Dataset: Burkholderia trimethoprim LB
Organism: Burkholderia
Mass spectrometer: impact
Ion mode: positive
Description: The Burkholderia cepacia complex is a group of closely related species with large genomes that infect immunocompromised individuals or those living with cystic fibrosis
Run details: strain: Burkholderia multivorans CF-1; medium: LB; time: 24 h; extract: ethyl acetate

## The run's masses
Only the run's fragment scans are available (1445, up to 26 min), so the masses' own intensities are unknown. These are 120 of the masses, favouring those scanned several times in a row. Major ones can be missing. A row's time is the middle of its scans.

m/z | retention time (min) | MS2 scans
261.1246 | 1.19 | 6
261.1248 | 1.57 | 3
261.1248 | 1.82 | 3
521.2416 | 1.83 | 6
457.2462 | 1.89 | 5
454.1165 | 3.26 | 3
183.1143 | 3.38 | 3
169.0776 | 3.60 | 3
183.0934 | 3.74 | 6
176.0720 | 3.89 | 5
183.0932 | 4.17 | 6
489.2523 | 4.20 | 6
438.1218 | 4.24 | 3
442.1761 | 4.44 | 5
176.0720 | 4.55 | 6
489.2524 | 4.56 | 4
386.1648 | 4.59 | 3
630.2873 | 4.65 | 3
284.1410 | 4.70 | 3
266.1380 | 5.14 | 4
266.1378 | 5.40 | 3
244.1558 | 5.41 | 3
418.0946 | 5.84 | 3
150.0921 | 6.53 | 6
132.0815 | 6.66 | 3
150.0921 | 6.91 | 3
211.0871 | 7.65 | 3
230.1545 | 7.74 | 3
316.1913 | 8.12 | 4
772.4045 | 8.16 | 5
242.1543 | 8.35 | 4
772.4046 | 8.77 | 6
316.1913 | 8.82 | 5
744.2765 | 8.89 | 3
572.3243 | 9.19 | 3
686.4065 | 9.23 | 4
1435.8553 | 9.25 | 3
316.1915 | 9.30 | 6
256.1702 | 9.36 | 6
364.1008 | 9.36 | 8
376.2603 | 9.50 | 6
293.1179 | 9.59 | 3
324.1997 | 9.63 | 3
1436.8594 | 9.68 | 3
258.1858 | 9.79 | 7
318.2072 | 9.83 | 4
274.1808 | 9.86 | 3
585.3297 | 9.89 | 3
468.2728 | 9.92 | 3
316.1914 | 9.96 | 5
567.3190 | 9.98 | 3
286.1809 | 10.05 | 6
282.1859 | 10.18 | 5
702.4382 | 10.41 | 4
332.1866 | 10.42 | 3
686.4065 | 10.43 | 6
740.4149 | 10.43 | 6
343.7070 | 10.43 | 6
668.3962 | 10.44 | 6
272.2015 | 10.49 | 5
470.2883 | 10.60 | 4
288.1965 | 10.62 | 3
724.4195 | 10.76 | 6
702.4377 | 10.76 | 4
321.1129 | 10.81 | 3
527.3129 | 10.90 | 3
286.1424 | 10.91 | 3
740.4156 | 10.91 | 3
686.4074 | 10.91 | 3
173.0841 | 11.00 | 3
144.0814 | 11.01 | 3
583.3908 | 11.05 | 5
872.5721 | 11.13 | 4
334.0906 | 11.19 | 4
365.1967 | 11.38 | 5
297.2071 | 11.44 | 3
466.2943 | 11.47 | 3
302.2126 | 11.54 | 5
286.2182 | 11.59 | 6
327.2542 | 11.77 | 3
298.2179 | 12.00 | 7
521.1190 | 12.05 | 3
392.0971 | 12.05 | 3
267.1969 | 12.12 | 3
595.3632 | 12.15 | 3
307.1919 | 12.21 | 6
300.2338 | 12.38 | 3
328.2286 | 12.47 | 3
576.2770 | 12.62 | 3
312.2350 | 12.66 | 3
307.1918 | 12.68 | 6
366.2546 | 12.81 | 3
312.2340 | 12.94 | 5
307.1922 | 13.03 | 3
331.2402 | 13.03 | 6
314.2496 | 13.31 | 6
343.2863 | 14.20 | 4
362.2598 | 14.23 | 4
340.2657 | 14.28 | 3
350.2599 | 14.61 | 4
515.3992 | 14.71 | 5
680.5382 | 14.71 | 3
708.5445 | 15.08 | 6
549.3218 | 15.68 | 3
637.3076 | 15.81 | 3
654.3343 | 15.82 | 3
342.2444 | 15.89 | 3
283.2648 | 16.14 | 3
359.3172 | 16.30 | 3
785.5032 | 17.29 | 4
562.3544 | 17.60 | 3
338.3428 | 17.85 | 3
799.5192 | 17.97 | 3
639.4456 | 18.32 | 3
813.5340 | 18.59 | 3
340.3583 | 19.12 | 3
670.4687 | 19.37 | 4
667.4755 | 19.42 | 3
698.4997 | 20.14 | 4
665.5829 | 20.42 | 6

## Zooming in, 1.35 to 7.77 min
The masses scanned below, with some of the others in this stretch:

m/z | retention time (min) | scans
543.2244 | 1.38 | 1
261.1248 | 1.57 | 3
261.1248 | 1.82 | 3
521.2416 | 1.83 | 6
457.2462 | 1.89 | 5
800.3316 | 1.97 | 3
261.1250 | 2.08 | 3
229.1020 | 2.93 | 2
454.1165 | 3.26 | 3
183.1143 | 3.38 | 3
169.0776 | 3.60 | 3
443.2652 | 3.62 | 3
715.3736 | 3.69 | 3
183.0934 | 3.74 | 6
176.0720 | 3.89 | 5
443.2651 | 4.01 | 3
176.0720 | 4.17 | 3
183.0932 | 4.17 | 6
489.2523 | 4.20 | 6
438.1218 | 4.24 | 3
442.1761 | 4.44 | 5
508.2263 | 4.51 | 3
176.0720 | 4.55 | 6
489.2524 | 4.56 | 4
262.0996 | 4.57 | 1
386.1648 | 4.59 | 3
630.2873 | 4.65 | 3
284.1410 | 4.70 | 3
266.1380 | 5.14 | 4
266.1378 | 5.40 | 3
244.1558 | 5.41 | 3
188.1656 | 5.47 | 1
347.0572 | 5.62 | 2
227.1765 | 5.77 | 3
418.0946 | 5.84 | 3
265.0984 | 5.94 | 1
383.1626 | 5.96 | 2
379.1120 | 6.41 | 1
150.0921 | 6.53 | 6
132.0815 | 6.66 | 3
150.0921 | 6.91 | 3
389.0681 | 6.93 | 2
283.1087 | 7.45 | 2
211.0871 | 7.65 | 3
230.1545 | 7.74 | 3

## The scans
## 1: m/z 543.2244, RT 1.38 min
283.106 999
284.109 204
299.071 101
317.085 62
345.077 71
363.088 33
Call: The ion is C28H32N4NaO6+. Likely class: Carboxylic acids and derivatives.

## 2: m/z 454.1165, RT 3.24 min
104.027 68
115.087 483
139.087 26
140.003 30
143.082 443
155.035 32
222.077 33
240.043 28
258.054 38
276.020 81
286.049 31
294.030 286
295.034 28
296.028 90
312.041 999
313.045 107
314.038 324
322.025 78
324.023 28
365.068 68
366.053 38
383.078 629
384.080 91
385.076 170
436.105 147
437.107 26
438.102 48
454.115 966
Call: C17H26Cl2N3O7+; most likely C17H25Cl2N3O7 as [M+H]+. No structure assigned.
Chance of each structure for C17H25Cl2N3O7 [M+H]+:
  0.09 CC(N)C(=O)NC(C)C(=O)NC1C2C(=C(O)OC1(C)C(Cl)Cl)C(=O)CC(O)C2O (in silico)
  0.08 CC(N)C(=O)CC(NC1C2C(C(=O)CC(O)C2O)C(=O)OC1(C)C(Cl)Cl)C(N)=O
  0.83 other
Peak assignments:
  104.027 = C4H7ClN+
  115.087 = C5H11N2O+
  143.082 = C6H11N2O2+
  276.020 = C11H12Cl2NO3+
  294.030 = C11H14Cl2NO4+
  312.041 = C11H16Cl2NO5+
  314.038 = C14H14Cl2NO3+
  322.025 = C12H14Cl2NO5+
  365.068 = C14H19Cl2N2O5+ (C3H7NO2 lost)
  383.078 = C14H21Cl2N2O6+ (C3H5NO lost)
  436.105 = C17H24Cl2N3O6+ (H2O lost)
  454.115 = C17H26Cl2N3O7+ precursor

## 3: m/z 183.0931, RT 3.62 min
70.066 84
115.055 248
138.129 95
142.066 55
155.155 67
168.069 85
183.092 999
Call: Likely Harman, Cc1nccc2c1[nH]c1ccccc12 (C12H10N2, [M+H]+). Likely class: Harmala alkaloids.
Chance of each structure for C12H10N2 [M+H]+:
  0.86 Harman, Cc1nccc2c1[nH]c1ccccc12
  0.14 other
Peak assignments:
  115.055 = C9H7+ (C3H4N2 lost)
  142.066 = C10H8N+ (C2H3N lost)
  183.092 = C12H11N2+ precursor

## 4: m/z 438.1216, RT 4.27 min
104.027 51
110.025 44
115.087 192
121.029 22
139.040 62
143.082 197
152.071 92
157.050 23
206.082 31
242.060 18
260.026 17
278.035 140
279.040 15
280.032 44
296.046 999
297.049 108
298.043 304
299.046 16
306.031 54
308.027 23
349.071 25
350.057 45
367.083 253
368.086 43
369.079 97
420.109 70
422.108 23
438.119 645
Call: [M+H]+ of C17H25Cl2N3O6; a weak lead is Bactobolin D, CC(N)C(=O)NC(C)C(=O)NC1C2CC(O)CC(O)=C2C(=O)OC1(C)C(Cl)Cl or something close to it.
Peak assignments:
  104.027 = C4H7ClN+
  110.025 = C5H4NO2+
  115.087 = C5H11N2O+
  139.040 = C7H7O3+
  143.082 = C6H11N2O2+
  152.071 = C8H10NO2+
  278.035 = C11H14Cl2NO3+
  296.046 = C11H16Cl2NO4+
  298.043 = C14H14Cl2NO2+
  306.031 = C12H14Cl2NO4+
  350.057 = C14H18Cl2NO5+ (C3H8N2O lost)
  367.083 = C14H21Cl2N2O5+ (C3H5NO lost)
  420.109 = C17H24Cl2N3O5+ (H2O lost)
  438.119 = C17H26Cl2N3O6+ precursor

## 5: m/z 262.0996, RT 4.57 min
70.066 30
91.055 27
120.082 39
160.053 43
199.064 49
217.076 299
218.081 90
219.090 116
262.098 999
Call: C16H12N3O+; most likely C16H11N3O as [M+H]+. No structure assigned.
Chance of each structure for C16H11N3O [M+H]+:
  0.49 10H-indolo[3,2-b]quinoline-11-carboxamide, NC(=O)c1c2ccccc2nc2c1[nH]c1ccccc12
  0.03 5-cyanobenzo[b][1]benzazepine-11-carboxamide, N#CC1=Cc2ccccc2N(C(N)=O)c2ccccc21
  0.48 other
Peak assignments:
  91.055 = C7H7+
  217.076 = C15H9N2+ (CH3NO lost)
  219.090 = C15H11N2+ (HNCO lost)
  262.098 = C16H12N3O+ precursor

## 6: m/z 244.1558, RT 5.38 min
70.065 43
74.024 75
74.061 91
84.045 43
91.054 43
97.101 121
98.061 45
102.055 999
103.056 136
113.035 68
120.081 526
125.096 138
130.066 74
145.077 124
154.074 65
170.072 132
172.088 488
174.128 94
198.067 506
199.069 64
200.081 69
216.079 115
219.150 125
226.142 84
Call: The ion is C12H22NO4+. Likely class: Carboxylic acids and derivatives.
Peak assignments:
  70.065 = C4H8N+
  74.024 = C2H4NO2+
  74.061 = C3H8NO+
  84.045 = C4H6NO+
  91.054 = C7H7+
  97.101 = C7H13+
  98.061 = C5H8NO+
  102.055 = C4H8NO2+
  103.056 = C8H7+
  120.081 = C8H10N+
  125.096 = C8H13O+
  130.066 = C9H8N+
  226.142 = C12H20NO3+ (H2O lost)

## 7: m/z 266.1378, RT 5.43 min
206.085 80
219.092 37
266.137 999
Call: The ion is C12H21NNaO4+. This ion alone may not settle the call.

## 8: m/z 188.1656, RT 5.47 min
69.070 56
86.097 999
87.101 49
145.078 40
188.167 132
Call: C10H22NO2+; most likely C10H21NO2 as [M+H]+. No structure assigned.
Peak assignments:
  69.070 = C5H9+
  86.097 = C5H12N+
  188.167 = C10H22NO2+ precursor

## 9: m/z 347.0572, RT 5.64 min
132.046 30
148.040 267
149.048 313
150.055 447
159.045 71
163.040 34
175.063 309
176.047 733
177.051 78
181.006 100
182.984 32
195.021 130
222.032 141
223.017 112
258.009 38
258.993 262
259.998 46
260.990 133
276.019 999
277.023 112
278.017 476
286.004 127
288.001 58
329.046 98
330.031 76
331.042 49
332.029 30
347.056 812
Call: C14H17Cl2N2O4+; most likely C14H16Cl2N2O4 as [M+H]+. No structure assigned.
Chance of each structure for C14H16Cl2N2O4 [M+H]+:
  0.23 CC(N)C(=O)NC1c2cccc(O)c2C(=O)OC1(C)C(Cl)Cl
  0.77 other
Peak assignments:
  148.040 = C8H6NO2+
  149.048 = C5H10ClN2O+
  150.055 = C8H8NO2+
  159.045 = C10H7O2+
  175.063 = C7H12ClN2O+
  176.047 = C7H11ClNO2+
  181.006 = C9H6ClO2+
  195.021 = C10H8ClO2+
  222.032 = C11H9ClNO2+
  223.017 = C11H8ClO3+
  258.993 = C11H9Cl2O3+ (C3H8N2O lost)
  276.019 = C11H12Cl2NO3+ (C3H5NO lost)
  286.004 = C12H10Cl2NO3+ (C2H7NO lost)
  329.046 = C14H15Cl2N2O3+ (H2O lost)
  330.031 = C14H14Cl2NO4+ (NH3 lost)
  347.056 = C14H17Cl2N2O4+ precursor

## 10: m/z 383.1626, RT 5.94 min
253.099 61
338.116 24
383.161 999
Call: C16H28N2NaO5S+; most likely C16H28N2O5S as [M+Na]+. No structure assigned. This ion alone may not settle the call.

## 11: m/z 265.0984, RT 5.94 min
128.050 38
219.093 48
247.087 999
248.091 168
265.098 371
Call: C16H13N2O2+; most likely C16H12N2O2 as [M+H]+. No structure assigned.
Peak assignments:
  219.093 = C15H11N2+ (CH2O2 lost)
  247.087 = C16H11N2O+ (H2O lost)
  265.098 = C16H13N2O2+ precursor

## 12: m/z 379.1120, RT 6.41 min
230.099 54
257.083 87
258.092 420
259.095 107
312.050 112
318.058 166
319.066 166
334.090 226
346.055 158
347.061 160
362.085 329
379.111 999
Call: Losses from the precursor: NH3 to 362.085, CH3NO to 334.090. Candidate ion formulas, none certain: C13H23N4O5S2+, score 0.20.

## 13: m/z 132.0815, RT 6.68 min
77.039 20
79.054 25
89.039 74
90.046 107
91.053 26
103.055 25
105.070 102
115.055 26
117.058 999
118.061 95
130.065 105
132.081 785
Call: The ion is C9H10N+.
Peak assignments:
  89.039 = C7H5+ (C2H5N lost)
  105.070 = C8H9+ (HCN lost)
  132.081 = C9H10N+ precursor

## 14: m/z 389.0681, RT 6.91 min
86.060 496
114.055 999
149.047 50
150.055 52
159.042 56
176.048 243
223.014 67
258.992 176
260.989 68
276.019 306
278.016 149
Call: C16H19Cl2N2O5+; most likely C16H18Cl2N2O5 as [M+H]+. No structure assigned.
Peak assignments:
  86.060 = C4H8NO+
  114.055 = C5H8NO2+
  150.055 = C8H8NO2+
  176.048 = C7H11ClNO2+
  258.992 = C11H9Cl2O3+
  260.989 = C14H7Cl2O+
  276.019 = C11H12Cl2NO3+
  278.016 = C14H10Cl2NO+

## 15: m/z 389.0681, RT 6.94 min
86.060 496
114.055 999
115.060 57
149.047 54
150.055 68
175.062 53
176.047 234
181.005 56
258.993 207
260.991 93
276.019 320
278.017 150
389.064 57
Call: C16H19Cl2N2O5+; most likely C16H18Cl2N2O5 as [M+H]+. No structure assigned.
Peak assignments:
  86.060 = C4H8NO+
  114.055 = C5H8NO2+
  149.047 = C5H10ClN2O+
  150.055 = C8H8NO2+
  176.047 = C7H11ClNO2+
  181.005 = C9H6ClO2+
  258.993 = C11H9Cl2O3+
  276.019 = C11H12Cl2NO3+
  278.017 = C14H10Cl2NO+
  389.064 = C16H19Cl2N2O5+ precursor

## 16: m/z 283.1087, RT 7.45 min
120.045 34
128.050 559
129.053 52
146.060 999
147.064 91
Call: C16H15N2O3+; most likely C16H14N2O3 as [M+H]+. No structure assigned.
Peak assignments:
  128.050 = C9H6N+
  146.060 = C9H8NO+

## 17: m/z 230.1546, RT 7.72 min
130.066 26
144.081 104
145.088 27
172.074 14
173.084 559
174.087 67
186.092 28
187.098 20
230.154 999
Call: Tentatively 3-Methyl-2-pentyl-1H-quinolin-4-one, CCCCCc1[nH]c2ccccc2c(=O)c1C (C15H19NO, [M+H]+). Likely class: Quinolines and derivatives.
Chance of each structure for C15H19NO [M+H]+:
  0.62 3-Methyl-2-pentyl-1H-quinolin-4-one, CCCCCc1[nH]c2ccccc2c(=O)c1C
  0.04 1-Methyl-2-pentyl-4(1H)-quinolinone, CCCCCc1cc(=O)c2ccccc2n1C
  0.04 2-methyl-3-pentyl-1H-quinolin-4-one, CCCCCc1c(C)[nH]c2ccccc2c1=O
  0.30 other
Peak assignments:
  130.066 = C9H8N+
  144.081 = C10H10N+ (C5H10O lost)
  186.092 = C12H12NO+ (C3H8 lost)
  230.154 = C15H20NO+ precursor

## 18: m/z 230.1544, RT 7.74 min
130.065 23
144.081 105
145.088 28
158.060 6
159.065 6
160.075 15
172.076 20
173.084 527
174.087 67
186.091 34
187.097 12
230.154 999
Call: Tentatively 3-Methyl-2-pentyl-1H-quinolin-4-one, CCCCCc1[nH]c2ccccc2c(=O)c1C (C15H19NO, [M+H]+). Likely class: Quinolines and derivatives.
Chance of each structure for C15H19NO [M+H]+:
  0.62 3-Methyl-2-pentyl-1H-quinolin-4-one, CCCCCc1[nH]c2ccccc2c(=O)c1C
  0.04 1-Methyl-2-pentyl-4(1H)-quinolinone, CCCCCc1cc(=O)c2ccccc2n1C
  0.04 2-methyl-3-pentyl-1H-quinolin-4-one, CCCCCc1c(C)[nH]c2ccccc2c1=O
  0.30 other
Peak assignments:
  130.065 = C9H8N+
  144.081 = C10H10N+ (C5H10O lost)
  186.091 = C12H12NO+ (C3H8 lost)
  230.154 = C15H20NO+ precursor

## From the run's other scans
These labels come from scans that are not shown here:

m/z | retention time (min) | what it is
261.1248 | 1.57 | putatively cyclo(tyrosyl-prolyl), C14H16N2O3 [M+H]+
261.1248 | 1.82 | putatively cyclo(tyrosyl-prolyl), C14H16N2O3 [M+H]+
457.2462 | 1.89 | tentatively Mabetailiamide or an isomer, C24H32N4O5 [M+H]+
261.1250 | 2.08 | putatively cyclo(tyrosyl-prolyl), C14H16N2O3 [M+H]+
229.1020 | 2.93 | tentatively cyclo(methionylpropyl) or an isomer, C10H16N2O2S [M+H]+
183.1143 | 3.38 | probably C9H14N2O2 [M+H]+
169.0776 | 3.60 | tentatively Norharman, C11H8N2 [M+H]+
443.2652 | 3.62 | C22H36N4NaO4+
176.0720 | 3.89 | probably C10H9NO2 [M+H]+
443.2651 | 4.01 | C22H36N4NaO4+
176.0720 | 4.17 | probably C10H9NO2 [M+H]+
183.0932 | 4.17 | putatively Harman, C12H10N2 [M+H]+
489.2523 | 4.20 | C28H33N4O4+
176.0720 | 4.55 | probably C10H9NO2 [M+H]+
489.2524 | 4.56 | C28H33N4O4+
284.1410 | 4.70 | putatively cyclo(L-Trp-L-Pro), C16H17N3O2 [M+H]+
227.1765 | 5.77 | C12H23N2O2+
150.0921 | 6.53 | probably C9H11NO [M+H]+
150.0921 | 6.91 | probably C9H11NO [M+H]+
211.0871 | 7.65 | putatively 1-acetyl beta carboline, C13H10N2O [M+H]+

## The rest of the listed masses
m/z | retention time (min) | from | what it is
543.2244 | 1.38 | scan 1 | C28H32N4NaO6+
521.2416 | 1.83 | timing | probably [2M+H]+ of the molecule that gives 261.1248 (putatively cyclo(tyrosyl-prolyl))
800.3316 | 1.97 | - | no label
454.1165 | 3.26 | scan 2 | probably C17H25Cl2N3O7 [M+H]+
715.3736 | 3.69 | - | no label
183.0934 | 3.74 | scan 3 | likely Harman, C12H10N2 [M+H]+
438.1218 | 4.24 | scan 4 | tentatively Bactobolin D or an isomer, C17H25Cl2N3O6 [M+H]+
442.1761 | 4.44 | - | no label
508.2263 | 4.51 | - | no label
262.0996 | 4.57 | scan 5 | probably C16H11N3O [M+H]+
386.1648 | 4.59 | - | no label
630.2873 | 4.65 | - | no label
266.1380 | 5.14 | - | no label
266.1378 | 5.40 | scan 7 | probably C12H21NNaO4+
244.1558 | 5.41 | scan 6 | C12H22NO4+
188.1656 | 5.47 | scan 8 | probably C10H21NO2 [M+H]+
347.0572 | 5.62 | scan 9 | probably C14H16Cl2N2O4 [M+H]+
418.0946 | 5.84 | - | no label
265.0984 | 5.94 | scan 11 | probably C16H12N2O2 [M+H]+
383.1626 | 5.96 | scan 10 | probably C16H28N2O5S [M+Na]+
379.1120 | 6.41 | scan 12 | no label
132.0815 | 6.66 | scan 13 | C9H10N+
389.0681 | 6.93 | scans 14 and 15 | probably C16H18Cl2N2O5 [M+H]+
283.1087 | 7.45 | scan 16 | probably C16H14N2O3 [M+H]+
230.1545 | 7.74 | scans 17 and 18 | tentatively 3-Methyl-2-pentyl-1H-quinolin-4-one, C15H19NO [M+H]+

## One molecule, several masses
- At 1.82 min, 2 masses probably come from one molecule, putatively cyclo(tyrosyl-prolyl) (C14H16N2O3): 261.1248 [M+H]+ and 521.2416 [2M+H]+.